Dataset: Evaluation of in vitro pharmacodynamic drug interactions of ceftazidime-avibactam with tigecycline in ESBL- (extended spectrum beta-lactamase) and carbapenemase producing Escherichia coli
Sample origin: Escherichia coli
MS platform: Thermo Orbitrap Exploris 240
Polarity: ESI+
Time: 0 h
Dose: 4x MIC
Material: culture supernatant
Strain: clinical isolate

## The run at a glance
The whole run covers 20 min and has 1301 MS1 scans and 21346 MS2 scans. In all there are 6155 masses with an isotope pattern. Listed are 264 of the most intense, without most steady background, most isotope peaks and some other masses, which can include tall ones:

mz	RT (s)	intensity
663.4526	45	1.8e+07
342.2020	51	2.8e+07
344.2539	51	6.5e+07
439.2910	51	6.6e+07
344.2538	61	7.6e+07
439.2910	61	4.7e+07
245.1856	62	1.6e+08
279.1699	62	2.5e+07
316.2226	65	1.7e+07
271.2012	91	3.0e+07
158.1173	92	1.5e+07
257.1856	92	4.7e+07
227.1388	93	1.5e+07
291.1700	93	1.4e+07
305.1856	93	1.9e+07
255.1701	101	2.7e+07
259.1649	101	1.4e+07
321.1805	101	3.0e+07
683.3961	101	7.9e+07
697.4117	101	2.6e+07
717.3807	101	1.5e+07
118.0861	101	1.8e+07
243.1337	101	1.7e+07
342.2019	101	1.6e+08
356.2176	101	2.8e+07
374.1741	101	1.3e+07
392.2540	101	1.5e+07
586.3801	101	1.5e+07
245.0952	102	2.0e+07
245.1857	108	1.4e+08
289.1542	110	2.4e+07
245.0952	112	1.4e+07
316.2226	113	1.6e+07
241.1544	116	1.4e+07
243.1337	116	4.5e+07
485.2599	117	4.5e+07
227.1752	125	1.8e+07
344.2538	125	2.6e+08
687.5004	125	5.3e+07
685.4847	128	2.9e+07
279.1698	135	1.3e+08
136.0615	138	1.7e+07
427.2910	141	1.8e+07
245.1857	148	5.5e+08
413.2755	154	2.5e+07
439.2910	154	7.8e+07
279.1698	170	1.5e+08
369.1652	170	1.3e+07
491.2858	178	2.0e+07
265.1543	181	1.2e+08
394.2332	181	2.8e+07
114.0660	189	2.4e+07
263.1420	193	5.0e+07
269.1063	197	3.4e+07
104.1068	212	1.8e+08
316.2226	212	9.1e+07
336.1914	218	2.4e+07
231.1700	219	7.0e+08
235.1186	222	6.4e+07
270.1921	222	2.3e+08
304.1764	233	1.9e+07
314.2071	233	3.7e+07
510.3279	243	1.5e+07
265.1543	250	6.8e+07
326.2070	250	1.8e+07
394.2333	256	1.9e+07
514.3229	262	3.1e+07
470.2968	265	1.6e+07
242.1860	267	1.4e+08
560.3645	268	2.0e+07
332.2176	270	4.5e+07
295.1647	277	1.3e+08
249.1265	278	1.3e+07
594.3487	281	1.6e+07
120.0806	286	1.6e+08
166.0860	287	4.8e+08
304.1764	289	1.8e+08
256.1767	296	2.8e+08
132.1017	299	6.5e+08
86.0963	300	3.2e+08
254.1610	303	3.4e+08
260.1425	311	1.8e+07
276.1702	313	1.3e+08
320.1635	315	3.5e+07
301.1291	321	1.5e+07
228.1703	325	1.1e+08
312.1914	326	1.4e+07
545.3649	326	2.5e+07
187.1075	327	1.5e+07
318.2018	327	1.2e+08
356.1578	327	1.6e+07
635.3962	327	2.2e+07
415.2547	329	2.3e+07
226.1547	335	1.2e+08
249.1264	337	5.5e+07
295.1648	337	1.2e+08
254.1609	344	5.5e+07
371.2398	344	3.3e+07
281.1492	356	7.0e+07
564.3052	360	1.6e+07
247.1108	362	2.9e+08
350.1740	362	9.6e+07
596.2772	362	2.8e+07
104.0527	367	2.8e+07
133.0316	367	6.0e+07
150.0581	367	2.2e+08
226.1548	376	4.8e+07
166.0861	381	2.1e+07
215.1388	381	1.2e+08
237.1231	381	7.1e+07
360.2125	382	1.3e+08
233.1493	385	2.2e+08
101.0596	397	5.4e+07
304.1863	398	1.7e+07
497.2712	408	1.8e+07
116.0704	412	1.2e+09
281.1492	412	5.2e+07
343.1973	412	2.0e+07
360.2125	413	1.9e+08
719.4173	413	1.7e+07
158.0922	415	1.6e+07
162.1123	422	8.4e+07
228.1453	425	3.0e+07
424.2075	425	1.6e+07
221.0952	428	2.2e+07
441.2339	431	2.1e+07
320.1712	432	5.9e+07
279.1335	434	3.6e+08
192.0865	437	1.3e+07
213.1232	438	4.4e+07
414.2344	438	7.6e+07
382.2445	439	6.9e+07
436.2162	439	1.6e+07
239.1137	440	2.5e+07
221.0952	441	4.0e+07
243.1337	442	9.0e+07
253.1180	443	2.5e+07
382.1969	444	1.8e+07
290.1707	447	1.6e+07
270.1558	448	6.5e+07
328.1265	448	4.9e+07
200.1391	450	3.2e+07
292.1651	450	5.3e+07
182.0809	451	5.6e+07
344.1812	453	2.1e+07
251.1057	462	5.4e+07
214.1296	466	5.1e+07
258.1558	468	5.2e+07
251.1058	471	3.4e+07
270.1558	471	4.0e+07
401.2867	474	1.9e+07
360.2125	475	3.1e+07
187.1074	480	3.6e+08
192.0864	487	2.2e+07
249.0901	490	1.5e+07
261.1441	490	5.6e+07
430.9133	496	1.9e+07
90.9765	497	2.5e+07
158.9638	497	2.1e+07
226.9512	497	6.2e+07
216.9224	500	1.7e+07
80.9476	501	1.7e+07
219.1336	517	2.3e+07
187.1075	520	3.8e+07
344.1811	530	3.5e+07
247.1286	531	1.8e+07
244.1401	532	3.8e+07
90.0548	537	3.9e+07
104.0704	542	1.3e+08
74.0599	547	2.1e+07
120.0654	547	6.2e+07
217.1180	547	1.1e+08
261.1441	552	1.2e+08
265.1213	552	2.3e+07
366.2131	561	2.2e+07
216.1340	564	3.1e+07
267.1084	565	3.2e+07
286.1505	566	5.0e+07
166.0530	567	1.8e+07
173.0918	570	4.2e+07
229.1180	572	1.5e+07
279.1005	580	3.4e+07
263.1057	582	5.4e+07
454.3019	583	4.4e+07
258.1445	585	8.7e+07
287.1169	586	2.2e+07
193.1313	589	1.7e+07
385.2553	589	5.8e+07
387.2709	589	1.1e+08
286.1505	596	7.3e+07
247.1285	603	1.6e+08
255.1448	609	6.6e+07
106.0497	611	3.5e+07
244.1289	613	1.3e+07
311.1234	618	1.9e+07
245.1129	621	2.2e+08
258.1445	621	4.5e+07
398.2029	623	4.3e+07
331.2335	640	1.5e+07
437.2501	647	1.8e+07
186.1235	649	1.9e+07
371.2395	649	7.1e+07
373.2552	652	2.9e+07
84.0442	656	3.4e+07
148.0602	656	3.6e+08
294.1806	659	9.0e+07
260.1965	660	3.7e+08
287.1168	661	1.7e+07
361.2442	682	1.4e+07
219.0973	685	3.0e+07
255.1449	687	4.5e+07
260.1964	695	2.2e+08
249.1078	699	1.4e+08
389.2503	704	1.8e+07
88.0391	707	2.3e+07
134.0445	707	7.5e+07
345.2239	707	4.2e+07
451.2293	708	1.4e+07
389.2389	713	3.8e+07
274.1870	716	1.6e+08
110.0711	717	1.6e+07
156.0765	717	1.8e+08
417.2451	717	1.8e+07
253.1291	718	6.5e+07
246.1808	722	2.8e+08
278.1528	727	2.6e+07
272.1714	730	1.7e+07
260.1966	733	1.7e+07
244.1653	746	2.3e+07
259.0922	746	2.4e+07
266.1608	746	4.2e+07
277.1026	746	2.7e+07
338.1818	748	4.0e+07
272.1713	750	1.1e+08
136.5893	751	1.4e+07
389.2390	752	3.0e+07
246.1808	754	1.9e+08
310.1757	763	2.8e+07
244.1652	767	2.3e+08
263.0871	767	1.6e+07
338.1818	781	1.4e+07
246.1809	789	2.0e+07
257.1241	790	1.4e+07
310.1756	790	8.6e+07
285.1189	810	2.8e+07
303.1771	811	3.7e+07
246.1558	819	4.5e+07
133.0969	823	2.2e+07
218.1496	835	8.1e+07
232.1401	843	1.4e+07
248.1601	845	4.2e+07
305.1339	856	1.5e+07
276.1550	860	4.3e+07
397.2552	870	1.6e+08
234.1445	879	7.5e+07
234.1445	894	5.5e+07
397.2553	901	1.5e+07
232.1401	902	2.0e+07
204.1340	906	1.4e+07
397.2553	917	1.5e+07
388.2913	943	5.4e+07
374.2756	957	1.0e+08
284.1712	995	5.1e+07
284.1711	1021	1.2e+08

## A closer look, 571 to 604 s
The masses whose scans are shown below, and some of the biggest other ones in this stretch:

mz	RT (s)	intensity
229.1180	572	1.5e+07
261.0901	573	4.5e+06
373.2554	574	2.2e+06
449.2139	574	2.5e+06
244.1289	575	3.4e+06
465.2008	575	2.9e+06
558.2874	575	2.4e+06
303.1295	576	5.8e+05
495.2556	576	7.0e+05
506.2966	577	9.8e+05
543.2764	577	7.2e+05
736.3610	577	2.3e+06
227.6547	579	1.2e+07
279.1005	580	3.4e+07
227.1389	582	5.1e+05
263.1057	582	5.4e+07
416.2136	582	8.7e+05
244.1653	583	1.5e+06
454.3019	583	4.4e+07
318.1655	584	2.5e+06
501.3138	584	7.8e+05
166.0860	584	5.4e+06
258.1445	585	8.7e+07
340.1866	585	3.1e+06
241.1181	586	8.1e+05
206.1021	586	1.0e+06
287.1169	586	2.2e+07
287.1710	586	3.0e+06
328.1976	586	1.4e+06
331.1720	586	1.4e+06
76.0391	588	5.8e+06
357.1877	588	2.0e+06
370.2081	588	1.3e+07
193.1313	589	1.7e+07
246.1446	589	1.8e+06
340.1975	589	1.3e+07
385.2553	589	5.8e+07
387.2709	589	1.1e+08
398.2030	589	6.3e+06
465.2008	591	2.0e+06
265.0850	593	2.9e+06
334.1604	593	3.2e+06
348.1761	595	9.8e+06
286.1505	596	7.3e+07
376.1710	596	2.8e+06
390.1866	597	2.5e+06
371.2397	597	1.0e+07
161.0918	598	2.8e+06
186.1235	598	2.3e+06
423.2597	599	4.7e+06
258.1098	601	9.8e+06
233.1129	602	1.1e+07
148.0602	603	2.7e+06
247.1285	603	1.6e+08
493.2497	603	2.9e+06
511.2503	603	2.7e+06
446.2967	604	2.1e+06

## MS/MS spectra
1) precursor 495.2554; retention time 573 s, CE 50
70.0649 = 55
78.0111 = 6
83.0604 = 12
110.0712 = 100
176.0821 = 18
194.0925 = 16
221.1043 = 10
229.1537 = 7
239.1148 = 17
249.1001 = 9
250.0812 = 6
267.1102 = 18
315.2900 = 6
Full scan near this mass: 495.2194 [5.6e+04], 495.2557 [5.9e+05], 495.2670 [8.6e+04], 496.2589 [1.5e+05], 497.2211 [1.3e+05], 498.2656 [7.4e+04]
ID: C22H35N6O7+; most likely C22H34N6O7 as [M+H]+. No structure assigned. Likely class: Polypeptides.
Peak assignments:
- m/z 70.0649 C4H8N+
- m/z 83.0604 C4H7N2+
- m/z 110.0712 C5H8N3+
- m/z 176.0821 C9H10N3O+
- m/z 194.0925 C9H12N3O2+
- m/z 221.1043 C12H15NO3+•
- m/z 229.1537 C11H21N2O3+
- m/z 239.1148 C12H17NO4+•
- m/z 250.0812 C11H12N3O4+

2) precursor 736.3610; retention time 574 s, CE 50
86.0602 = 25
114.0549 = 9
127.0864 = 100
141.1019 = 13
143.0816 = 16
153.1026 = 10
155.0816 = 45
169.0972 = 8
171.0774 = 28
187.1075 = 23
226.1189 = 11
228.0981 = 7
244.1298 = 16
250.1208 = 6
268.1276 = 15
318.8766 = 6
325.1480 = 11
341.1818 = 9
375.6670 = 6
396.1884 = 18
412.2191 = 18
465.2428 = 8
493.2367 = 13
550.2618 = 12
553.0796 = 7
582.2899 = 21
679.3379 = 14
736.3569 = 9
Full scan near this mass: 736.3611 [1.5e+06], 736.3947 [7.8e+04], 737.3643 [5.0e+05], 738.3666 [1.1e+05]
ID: C32H50N9O11+; most likely C32H49N9O11 as [M+H]+. No structure assigned.
Ranked candidates for C32H49N9O11 [M+H]+:
- CC(NC(=O)C1CCCN1C(=O)CNC(=O)C(C)NC(=O)C1CCCN1C(=O)CNC(=O)C1CC(O)CN1C(=O)C1CCCN1C(=O)CN)C(=O)O (in silico) (0.16)
- other (0.84)
Peak assignments:
- m/z 86.0602 C4H8NO+
- m/z 114.0549 C5H8NO2+
- m/z 127.0864 C6H11N2O+
- m/z 141.1019 C7H13N2O+
- m/z 143.0816 C6H11N2O2+
- m/z 153.1026 C8H13N2O+
- m/z 155.0816 C7H11N2O2+
- m/z 169.0972 C8H13N2O2+
- m/z 187.1075 C8H15N2O3+
- m/z 226.1189 C10H16N3O3+
- m/z 268.1276 C10H16N6O3+•
- m/z 341.1818 C15H25N4O5+
- m/z 493.2367 C17H33N8O9+
- m/z 550.2618 C24H36N7O8+ (loss of C8H14N2O3)
- m/z 736.3569 C32H50N9O11+ precursor

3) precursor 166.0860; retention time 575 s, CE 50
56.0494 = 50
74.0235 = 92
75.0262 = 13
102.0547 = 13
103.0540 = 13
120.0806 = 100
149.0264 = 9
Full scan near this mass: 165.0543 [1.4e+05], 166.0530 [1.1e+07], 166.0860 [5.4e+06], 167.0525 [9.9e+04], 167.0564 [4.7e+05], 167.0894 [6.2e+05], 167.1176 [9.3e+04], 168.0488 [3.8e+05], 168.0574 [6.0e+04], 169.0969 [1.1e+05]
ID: Likely Phenylalanine, NC(Cc1ccccc1)C(=O)O (C9H11NO2, [M+H]+). Likely class: Carboxylic acids and derivatives. The spectrum may be mixed.
Ranked candidates for C9H11NO2 [M+H]+:
- Phenylalanine, NC(Cc1ccccc1)C(=O)O (0.85)
- other (0.15)
Peak assignments:
- m/z 56.0494 C3H6N+ (loss of C6H6O2)
- m/z 74.0235 C2H4NO2+ (loss of C7H8)
- m/z 102.0547 C4H8NO2+ (loss of C5H4)
- m/z 103.0540 C8H7+ (loss of CH5NO2)
- m/z 120.0806 C8H10N+ phenylalanine immonium

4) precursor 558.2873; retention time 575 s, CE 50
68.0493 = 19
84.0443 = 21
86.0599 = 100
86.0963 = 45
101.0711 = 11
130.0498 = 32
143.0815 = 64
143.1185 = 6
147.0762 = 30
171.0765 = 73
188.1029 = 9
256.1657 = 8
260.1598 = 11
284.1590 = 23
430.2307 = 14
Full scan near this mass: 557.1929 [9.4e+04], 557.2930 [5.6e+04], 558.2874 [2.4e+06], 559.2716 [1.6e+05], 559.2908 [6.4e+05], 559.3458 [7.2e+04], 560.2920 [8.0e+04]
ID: C23H40N7O9+; most likely C23H39N7O9 as [M+H]+. No structure assigned.
Peak assignments:
- m/z 68.0493 C4H6N+
- m/z 84.0443 C4H6NO+
- m/z 86.0599 C4H8NO+
- m/z 86.0963 C5H12N+
- m/z 101.0711 C4H9N2O+
- m/z 130.0498 C5H8NO3+
- m/z 143.0815 C6H11N2O2+
- m/z 143.1185 C7H15N2O+
- m/z 147.0762 C5H11N2O3+
- m/z 171.0765 C7H11N2O3+
- m/z 188.1029 C7H14N3O3+
- m/z 256.1657 C12H22N3O3+
- m/z 260.1598 C11H22N3O4+
- m/z 284.1590 C11H20N6O3+•

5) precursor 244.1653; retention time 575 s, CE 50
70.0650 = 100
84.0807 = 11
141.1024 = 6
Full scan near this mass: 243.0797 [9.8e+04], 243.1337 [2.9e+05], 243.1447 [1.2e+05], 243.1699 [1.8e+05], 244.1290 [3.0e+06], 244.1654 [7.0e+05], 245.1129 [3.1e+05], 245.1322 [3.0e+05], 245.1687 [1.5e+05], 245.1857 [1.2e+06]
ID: The ion is C11H22N3O3+. Likely class: Carboxylic acids and derivatives. Possibly formed in the source.
Peak assignments:
- m/z 70.0650 C4H8N+ (loss of C7H14N2O3)
- m/z 84.0807 C5H10N+ (loss of C6H12N2O3)
- m/z 141.1024 C7H13N2O+ (loss of C4H9NO2)

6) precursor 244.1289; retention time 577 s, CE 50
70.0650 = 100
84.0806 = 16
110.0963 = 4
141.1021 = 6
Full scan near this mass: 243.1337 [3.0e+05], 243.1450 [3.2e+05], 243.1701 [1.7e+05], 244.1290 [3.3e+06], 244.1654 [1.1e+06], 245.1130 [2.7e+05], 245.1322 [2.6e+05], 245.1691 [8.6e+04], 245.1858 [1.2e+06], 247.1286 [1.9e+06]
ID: Elutes with scan 2, whose fragments include this mass, so it may be a piece formed before the scan. From this scan alone: The ion is C10H18N3O4+.
Peak assignments:
- m/z 70.0650 C4H8N+ (loss of C6H10N2O4)
- m/z 84.0806 C5H10N+ (loss of C5H8N2O4)
- m/z 110.0963 C7H12N+ (loss of C3H6N2O4)
- m/z 141.1021 C7H13N2O+ (loss of C3H5NO3)

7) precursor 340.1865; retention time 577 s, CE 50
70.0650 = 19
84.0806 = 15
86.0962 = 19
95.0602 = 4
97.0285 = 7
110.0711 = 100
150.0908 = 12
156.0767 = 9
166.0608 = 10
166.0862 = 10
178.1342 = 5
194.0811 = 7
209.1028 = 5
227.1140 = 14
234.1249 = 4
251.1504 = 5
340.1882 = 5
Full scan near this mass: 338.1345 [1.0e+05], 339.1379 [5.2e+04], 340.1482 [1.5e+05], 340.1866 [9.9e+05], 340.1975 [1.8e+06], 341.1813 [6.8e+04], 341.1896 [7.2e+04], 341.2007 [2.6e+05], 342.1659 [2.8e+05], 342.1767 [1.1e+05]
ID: Ion formula probably C16H26N3O5+. This spectrum alone may not be enough to confirm it. The spectrum may be mixed.
Ranked candidates for C16H25N3O5 [M+H]+:
- CCC(C)C(NC(=O)C1CCC(=O)N1)C(=O)N1CCCC1C(=O)O (0.37)
- CC(C)CC(NC(=O)C1CCC(=O)N1)C(=O)N1CCCC1C(=O)O (0.07)
- other (0.56)
Peak assignments:
- m/z 70.0650 C4H8N+
- m/z 84.0806 C5H10N+
- m/z 86.0962 C5H12N+
- m/z 95.0602 C5H7N2+
- m/z 97.0285 C5H5O2+
- m/z 110.0711 C5H8N3+
- m/z 150.0908 C9H12NO+ (loss of C7H14N2O4)
- m/z 156.0767 C6H10N3O2+ (loss of C10H16O3)
- m/z 166.0608 C7H8N3O2+ (loss of C9H18O3)
- m/z 166.0862 C9H12NO2+ (loss of C7H14N2O3)
- m/z 178.1342 C10H16N3+ (loss of C6H10O5)
- m/z 194.0811 C10H12NO3+ (loss of C6H14N2O2)
- m/z 227.1140 C11H17NO4+•
- m/z 340.1882 C16H26N3O5+ precursor

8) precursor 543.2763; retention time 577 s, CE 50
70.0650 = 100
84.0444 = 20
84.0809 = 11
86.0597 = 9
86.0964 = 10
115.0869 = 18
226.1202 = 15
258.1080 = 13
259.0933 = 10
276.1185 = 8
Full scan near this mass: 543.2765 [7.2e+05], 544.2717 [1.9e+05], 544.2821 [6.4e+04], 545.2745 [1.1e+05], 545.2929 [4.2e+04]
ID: The ion is C23H39N6O9+.
Peak assignments:
- m/z 70.0650 C4H8N+
- m/z 84.0444 C4H6NO+
- m/z 84.0809 C5H10N+
- m/z 86.0597 C4H8NO+
- m/z 86.0964 C5H12N+
- m/z 115.0869 C5H11N2O+
- m/z 258.1080 C10H16N3O5+
- m/z 259.0933 C11H11N6O2+
- m/z 276.1185 C10H18N3O6+

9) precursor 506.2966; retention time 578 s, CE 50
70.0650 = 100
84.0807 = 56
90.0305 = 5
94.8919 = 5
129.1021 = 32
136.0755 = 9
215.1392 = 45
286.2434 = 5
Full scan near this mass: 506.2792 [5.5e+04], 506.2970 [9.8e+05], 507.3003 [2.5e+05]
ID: C25H40N5O6+; most likely C25H39N5O6 as [M+H]+. No structure assigned. Likely class: Polypeptides.
Ranked candidates for C25H39N5O6 [M+H]+:
- CC(C)C(NC(=O)C1CCCN1C(=O)C(Cc1ccc(O)cc1)NC(=O)C(N)CCCCN)C(=O)O (in silico) (0.10)
- CC(C)C(NC(=O)C1CCCN1C(=O)C(CCCCN)NC(=O)C(N)Cc1ccc(O)cc1)C(=O)O (in silico) (0.06)
- other (0.84)
Peak assignments:
- m/z 70.0650 C4H8N+
- m/z 84.0807 C5H10N+
- m/z 129.1021 C6H13N2O+
- m/z 136.0755 C8H10NO+
- m/z 215.1392 C10H19N2O3+

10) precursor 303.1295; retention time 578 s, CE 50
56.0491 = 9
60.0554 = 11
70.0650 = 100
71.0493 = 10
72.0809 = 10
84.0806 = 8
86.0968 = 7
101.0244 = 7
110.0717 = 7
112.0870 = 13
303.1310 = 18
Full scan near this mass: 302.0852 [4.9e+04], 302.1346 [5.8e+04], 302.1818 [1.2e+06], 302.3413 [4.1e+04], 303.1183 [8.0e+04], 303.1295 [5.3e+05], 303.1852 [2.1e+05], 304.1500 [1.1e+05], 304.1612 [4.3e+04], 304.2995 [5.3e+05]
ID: C11H19N4O6+; most likely C11H18N4O6 as [M+H]+. No structure assigned. Likely class: Carboxylic acids and derivatives.
Ranked candidates for C11H18N4O6 [M+H]+:
- N=C(N)NCCCC(NC(=O)C(=O)CCC(=O)O)C(=O)O (in silico) (0.08)
- N=C(N)NCCCC(NC(=O)CCC(=O)C(=O)O)C(=O)O (in silico) (0.08)
- NC(N)=NCCCC(N)C(=O)OC(=O)CCC(=O)C(=O)O (0.03)
- other (0.81)
Peak assignments:
- m/z 56.0491 C3H6N+
- m/z 70.0650 C4H8N+
- m/z 71.0493 C4H7O+
- m/z 72.0809 C4H10N+
- m/z 84.0806 C5H10N+
- m/z 86.0968 C5H12N+
- m/z 110.0717 C5H8N3+ (loss of C6H11NO6)
- m/z 112.0870 C5H10N3+ (loss of C6H9NO6)
- m/z 303.1310 C11H19N4O6+ precursor

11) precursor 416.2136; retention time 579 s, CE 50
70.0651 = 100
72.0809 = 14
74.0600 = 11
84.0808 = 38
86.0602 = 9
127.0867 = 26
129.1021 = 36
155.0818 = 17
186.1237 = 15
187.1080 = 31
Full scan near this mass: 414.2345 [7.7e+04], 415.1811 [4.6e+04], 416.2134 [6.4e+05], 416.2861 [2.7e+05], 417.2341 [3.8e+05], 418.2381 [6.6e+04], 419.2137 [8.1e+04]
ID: C17H30N5O7+; most likely C17H29N5O7 as [M+H]+. No structure assigned.
Peak assignments:
- m/z 70.0651 C4H8N+
- m/z 72.0809 C4H10N+
- m/z 74.0600 C3H8NO+
- m/z 84.0808 C5H10N+
- m/z 86.0602 C4H8NO+
- m/z 127.0867 C6H11N2O+
- m/z 129.1021 C6H13N2O+
- m/z 155.0818 C7H11N2O2+
- m/z 186.1237 C8H16N3O2+
- m/z 187.1080 C8H15N2O3+

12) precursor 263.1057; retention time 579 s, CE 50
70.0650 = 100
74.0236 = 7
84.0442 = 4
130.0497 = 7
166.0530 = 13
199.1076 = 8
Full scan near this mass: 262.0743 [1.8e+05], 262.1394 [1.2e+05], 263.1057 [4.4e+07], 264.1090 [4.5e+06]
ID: C10H19N2O4S+; most likely C10H18N2O4S as [M+H]+. No structure assigned. Likely class: Carboxylic acids and derivatives.
Ranked candidates for C10H18N2O4S [M+H]+:
- CS(=O)CCC(NC(=O)C1CCCN1)C(=O)O (in silico) (0.21)
- other (0.79)
Peak assignments:
- m/z 70.0650 C4H8N+ (loss of C6H11NO4S)
- m/z 74.0236 C2H4NO2+ (loss of C8H15NO2S)
- m/z 84.0442 C4H6NO+ (loss of C6H13NO3S)
- m/z 130.0497 C5H8NO3+ (loss of C5H11NOS)
- m/z 166.0530 C5H12NO3S+ (loss of C5H7NO)
- m/z 199.1076 C9H15N2O3+ (loss of CH4OS)

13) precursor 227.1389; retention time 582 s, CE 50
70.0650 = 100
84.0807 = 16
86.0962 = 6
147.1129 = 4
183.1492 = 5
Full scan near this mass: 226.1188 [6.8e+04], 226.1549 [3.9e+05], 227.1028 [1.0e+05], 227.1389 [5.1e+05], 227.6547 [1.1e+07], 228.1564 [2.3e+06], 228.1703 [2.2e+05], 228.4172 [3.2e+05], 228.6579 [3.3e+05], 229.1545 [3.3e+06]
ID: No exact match. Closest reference: H-Pro-Val-OH, CC(C)C(NC(=O)C1CCCN1)C(=O)O ([M+H]+ 215.1390), shifted by +12.0000 (+C). Likely C11H18N2O3, observed as [M+H]+. The scaffold is a hypothesis.
Peak assignments:
- m/z 70.0650 C4H8N+ (loss of C7H11NO3)
- m/z 84.0807 C5H10N+ (loss of C6H9NO3)
- m/z 86.0962 C5H12N+ (loss of C6H7NO3)
- m/z 147.1129 C6H15N2O2+ (loss of C5H4O)

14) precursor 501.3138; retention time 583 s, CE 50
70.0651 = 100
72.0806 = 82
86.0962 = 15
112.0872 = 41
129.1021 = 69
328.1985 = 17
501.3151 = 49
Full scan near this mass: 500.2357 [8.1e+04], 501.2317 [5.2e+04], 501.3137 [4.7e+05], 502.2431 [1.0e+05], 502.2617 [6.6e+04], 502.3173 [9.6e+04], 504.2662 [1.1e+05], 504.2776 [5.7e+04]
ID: C21H41N8O6+; most likely C21H40N8O6 as [M+H]+. No structure assigned. Likely class: Polypeptides.
Peak assignments:
- m/z 70.0651 C4H8N+
- m/z 72.0806 C4H10N+
- m/z 86.0962 C5H12N+
- m/z 112.0872 C5H10N3+
- m/z 129.1021 C6H13N2O+
- m/z 501.3151 C21H41N8O6+ precursor

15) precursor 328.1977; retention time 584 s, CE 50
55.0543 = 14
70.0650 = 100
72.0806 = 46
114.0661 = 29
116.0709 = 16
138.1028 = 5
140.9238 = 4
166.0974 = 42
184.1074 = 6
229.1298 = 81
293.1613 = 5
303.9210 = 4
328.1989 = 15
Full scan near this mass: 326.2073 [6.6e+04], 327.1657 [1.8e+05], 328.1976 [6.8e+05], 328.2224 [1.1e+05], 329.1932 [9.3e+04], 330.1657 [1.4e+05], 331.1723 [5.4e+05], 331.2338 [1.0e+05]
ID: C14H26N5O4+; most likely C14H25N5O4 as [M+H]+. No structure assigned. Likely class: Carboxylic acids and derivatives.
Ranked candidates for C14H25N5O4 [M+H]+:
- CC1NC(=NCCCC(NC(=O)C(N)C(C)C)C(=O)O)NC1=O (in silico) (0.10)
- other (0.90)
Peak assignments:
- m/z 55.0543 C4H7+
- m/z 70.0650 C4H8N+
- m/z 72.0806 C4H10N+
- m/z 114.0661 C4H8N3O+
- m/z 116.0709 C5H10NO2+
- m/z 138.1028 C7H12N3+ (loss of C7H14N2O4)
- m/z 166.0974 C8H12N3O+ (loss of C6H14N2O3)
- m/z 184.1074 C8H14N3O2+ (loss of C6H12N2O2)
- m/z 229.1298 C9H17N4O3+ (loss of C5H9NO)
- m/z 293.1613 C14H21N4O3+ (loss of H2O + NH3)
- m/z 328.1989 C14H26N5O4+ precursor

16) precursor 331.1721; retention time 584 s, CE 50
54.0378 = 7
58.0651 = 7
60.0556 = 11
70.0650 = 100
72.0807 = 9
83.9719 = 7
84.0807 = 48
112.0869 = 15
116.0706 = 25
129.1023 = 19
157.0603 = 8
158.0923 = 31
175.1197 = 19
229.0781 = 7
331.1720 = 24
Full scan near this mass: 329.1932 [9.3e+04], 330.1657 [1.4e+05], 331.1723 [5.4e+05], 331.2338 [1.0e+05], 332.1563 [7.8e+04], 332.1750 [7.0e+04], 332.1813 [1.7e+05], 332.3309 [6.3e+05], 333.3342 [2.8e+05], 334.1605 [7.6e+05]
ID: C12H23N6O5+; most likely C12H22N6O5 as [M+H]+. No structure assigned.
Peak assignments:
- m/z 58.0651 C3H8N+
- m/z 70.0650 C4H8N+
- m/z 72.0807 C4H10N+
- m/z 84.0807 C5H10N+
- m/z 112.0869 C5H10N3+
- m/z 116.0706 C5H10NO2+
- m/z 129.1023 C6H13N2O+
- m/z 157.0603 C6H9N2O3+ (loss of C6H14N4O2)
- m/z 158.0923 C6H12N3O2+ (loss of C6H11N3O3)
- m/z 175.1197 C6H15N4O2+ (loss of C6H8N2O3)
- m/z 331.1720 C12H23N6O5+ precursor

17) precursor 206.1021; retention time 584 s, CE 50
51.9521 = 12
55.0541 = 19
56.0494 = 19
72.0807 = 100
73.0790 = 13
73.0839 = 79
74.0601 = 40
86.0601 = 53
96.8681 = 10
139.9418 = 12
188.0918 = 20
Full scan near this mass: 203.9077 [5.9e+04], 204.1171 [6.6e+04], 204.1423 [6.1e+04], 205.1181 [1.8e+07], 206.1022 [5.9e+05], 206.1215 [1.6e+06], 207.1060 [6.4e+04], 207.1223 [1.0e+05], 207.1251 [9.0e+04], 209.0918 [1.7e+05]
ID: The ion is C8H16NO5+.
Peak assignments:
- m/z 55.0541 C4H7+ (loss of C4H9NO5)
- m/z 56.0494 C3H6N+ (loss of C5H10O5)
- m/z 72.0807 C4H10N+ (loss of C4H6O5)
- m/z 74.0601 C3H8NO+ (loss of C5H8O4)
- m/z 86.0601 C4H8NO+ (loss of C4H8O4)
- m/z 188.0918 C8H14NO4+ (loss of H2O)

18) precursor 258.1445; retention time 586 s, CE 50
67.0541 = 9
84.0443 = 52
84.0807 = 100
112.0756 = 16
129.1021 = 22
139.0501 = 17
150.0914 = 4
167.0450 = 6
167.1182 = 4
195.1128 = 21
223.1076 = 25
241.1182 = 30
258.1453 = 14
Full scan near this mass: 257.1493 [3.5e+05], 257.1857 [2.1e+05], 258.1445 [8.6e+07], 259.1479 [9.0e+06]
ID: The ion is C11H20N3O4+. Likely class: Carboxylic acids and derivatives. Possibly formed in the source.
Peak assignments:
- m/z 67.0541 C5H7+ (loss of C6H13N3O4)
- m/z 84.0443 C4H6NO+ (loss of C7H14N2O3)
- m/z 84.0807 C5H10N+ (loss of C6H10N2O4)
- m/z 112.0756 C6H10NO+ (loss of C5H10N2O3)
- m/z 129.1021 C6H13N2O+ (loss of C5H7NO3)
- m/z 139.0501 C6H7N2O2+ (loss of C5H13NO2)
- m/z 150.0914 C9H12NO+ (loss of C2H8N2O3)
- m/z 167.1182 C9H15N2O+ (loss of C2H5NO3)
- m/z 195.1128 C10H15N2O2+ (loss of CH5NO2)
- m/z 223.1076 C11H15N2O3+ (loss of H2O + NH3)
- m/z 241.1182 C11H17N2O4+ (loss of NH3)
- m/z 258.1453 C11H20N3O4+ precursor

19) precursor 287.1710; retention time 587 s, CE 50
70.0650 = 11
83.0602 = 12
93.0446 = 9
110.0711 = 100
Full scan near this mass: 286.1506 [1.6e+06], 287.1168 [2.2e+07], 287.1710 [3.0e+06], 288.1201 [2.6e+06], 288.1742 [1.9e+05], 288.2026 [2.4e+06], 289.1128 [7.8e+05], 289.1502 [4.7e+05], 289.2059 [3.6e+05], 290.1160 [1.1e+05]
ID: The ion is C12H23N4O4+. Likely class: Carboxylic acids and derivatives.
Peak assignments:
- m/z 70.0650 C4H8N+
- m/z 83.0602 C4H7N2+
- m/z 93.0446 C5H5N2+ (loss of C7H18N2O4)
- m/z 110.0711 C5H8N3+ (loss of C7H15NO4)

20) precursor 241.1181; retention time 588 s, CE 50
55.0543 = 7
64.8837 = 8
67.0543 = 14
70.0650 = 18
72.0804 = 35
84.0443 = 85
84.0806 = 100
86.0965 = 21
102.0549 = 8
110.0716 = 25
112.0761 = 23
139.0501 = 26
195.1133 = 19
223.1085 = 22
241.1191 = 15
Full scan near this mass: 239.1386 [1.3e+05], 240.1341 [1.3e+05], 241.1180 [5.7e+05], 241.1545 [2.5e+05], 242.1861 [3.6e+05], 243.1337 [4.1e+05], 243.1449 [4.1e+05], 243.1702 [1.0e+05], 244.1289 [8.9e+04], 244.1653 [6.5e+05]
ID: Elutes with scan 18, which has this ion among its fragments, so it may be a piece formed before the scan. From this scan alone: The ion is C11H17N2O4+. Likely class: Carboxylic acids and derivatives.
Peak assignments:
- m/z 55.0543 C4H7+ (loss of C7H10N2O4)
- m/z 67.0543 C5H7+ (loss of C6H10N2O4)
- m/z 70.0650 C4H8N+ (loss of C7H9NO4)
- m/z 72.0804 C4H10N+ (loss of C7H7NO4)
- m/z 84.0443 C4H6NO+ (loss of C7H11NO3)
- m/z 84.0806 C5H10N+ (loss of C6H7NO4)
- m/z 86.0965 C5H12N+ (loss of C6H5NO4)
- m/z 102.0549 C4H8NO2+ (loss of C7H9NO2)
- m/z 112.0761 C6H10NO+ (loss of C5H7NO3)
- m/z 139.0501 C6H7N2O2+ (loss of C5H10O2)
- m/z 195.1133 C10H15N2O2+ (loss of CH2O2)
- m/z 241.1191 C11H17N2O4+ precursor

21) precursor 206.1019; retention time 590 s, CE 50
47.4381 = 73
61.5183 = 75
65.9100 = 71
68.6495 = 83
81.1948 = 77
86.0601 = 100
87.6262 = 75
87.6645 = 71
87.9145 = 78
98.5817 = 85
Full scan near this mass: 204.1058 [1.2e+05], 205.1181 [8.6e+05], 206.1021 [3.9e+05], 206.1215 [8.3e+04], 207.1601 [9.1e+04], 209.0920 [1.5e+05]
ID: Ion formula probably C8H16NO5+. Much of the strong signal is not assigned to this ion.

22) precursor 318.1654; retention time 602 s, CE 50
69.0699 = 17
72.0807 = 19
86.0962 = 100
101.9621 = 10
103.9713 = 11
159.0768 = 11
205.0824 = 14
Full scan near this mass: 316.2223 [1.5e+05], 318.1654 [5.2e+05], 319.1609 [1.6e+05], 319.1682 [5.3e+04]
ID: C13H24N3O6+; most likely C13H23N3O6 as [M+H]+. No structure assigned.
Ranked candidates for C13H23N3O6 [M+H]+:
- Leu-Asp-Ala, CC(C)CC(N)C(=O)NC(CC(=O)O)C(=O)NC(C)C(=O)O (0.15)
- Ile-Asp-Ala, CCC(C)C(N)C(=O)NC(CC(=O)O)C(=O)NC(C)C(=O)O (0.08)
- other (0.77)
Peak assignments:
- m/z 69.0699 C5H9+
- m/z 72.0807 C4H10N+
- m/z 86.0962 C5H12N+
- m/z 159.0768 C6H11N2O3+ (loss of C7H13NO3)
- m/z 205.0824 C7H13N2O5+ (loss of C6H11NO)

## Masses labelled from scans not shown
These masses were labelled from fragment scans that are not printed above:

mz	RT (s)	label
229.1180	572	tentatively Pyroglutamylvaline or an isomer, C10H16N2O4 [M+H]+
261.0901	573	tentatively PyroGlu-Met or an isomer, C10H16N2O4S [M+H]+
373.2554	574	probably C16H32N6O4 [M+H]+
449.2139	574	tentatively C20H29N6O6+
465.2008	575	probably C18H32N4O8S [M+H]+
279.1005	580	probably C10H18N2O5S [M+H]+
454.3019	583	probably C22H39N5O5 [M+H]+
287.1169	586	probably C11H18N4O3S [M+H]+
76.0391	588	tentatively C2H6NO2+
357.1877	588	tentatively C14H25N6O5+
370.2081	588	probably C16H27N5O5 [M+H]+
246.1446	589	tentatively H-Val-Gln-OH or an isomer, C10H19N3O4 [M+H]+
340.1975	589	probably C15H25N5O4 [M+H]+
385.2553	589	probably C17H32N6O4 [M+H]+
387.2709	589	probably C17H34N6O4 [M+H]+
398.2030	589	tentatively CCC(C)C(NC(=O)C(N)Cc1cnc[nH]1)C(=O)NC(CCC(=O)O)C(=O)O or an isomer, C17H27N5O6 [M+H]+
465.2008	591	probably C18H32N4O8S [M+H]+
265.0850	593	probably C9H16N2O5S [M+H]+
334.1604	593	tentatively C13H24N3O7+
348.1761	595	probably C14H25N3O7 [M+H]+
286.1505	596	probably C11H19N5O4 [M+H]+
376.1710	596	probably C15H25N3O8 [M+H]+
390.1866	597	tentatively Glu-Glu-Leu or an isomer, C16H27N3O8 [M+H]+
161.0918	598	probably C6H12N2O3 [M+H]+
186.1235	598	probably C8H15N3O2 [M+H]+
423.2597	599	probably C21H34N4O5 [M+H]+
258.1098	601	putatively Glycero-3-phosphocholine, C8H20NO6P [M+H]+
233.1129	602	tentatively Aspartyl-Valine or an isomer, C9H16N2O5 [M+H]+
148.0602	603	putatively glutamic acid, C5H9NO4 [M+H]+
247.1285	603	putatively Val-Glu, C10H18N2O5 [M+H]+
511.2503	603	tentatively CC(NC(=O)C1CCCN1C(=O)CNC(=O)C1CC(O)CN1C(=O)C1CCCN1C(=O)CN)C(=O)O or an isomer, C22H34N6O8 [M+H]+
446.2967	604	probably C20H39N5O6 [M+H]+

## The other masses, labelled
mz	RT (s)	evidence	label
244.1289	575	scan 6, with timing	C10H18N3O4+, probably an in-source fragment of the molecule that gives 736.3610 (C32H49N9O11)
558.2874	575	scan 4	probably C23H39N7O9 [M+H]+
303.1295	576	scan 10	probably C11H18N4O6 [M+H]+
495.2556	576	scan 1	probably C22H34N6O7 [M+H]+
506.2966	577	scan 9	probably C25H39N5O6 [M+H]+
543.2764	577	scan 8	C23H39N6O9+
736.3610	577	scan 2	probably C32H49N9O11 [M+H]+
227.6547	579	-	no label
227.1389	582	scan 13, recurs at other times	probably C11H18N2O3 [M+H]+ (perhaps background, or a peak's tail)
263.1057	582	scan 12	probably C10H18N2O4S [M+H]+
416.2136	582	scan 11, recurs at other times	probably C17H29N5O7 [M+H]+ (perhaps background, or a peak's tail)
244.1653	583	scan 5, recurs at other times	C11H22N3O3+ (perhaps background, or a peak's tail)
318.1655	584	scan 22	probably C13H23N3O6 [M+H]+
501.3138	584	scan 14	probably C21H40N8O6 [M+H]+
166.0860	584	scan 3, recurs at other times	likely Phenylalanine, C9H11NO2 [M+H]+ (the spectrum may be mixed) (perhaps background, or a peak's tail)
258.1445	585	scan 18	C11H20N3O4+
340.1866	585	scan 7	tentatively C16H26N3O5+ (the spectrum may be mixed)
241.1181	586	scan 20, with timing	C11H17N2O4+, probably an in-source fragment of the molecule that gives 258.1445 (C11H20N3O4+)
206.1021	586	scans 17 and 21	C8H16NO5+
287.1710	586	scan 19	C12H23N4O4+
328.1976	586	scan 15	probably C14H25N5O4 [M+H]+
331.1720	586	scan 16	probably C12H22N6O5 [M+H]+
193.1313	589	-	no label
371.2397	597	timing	probably [2M+H]+ of the molecule that gives 186.1235 (C8H15N3O2)
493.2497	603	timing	probably [2M+H]+ of the molecule that gives 247.1285 (putatively Val-Glu)

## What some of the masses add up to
- At 577 s, 2 masses probably come from one molecule, C32H49N9O11: 736.3610 [M+H]+ and 244.1289 fragment.
- At 598 s, 2 masses probably come from one molecule, C8H15N3O2: 186.1235 [M+H]+ and 371.2397 [2M+H]+.
- At 603 s, 2 masses probably come from one molecule, putatively Val-Glu (C10H18N2O5): 247.1285 [M+H]+ and 493.2497 [2M+H]+.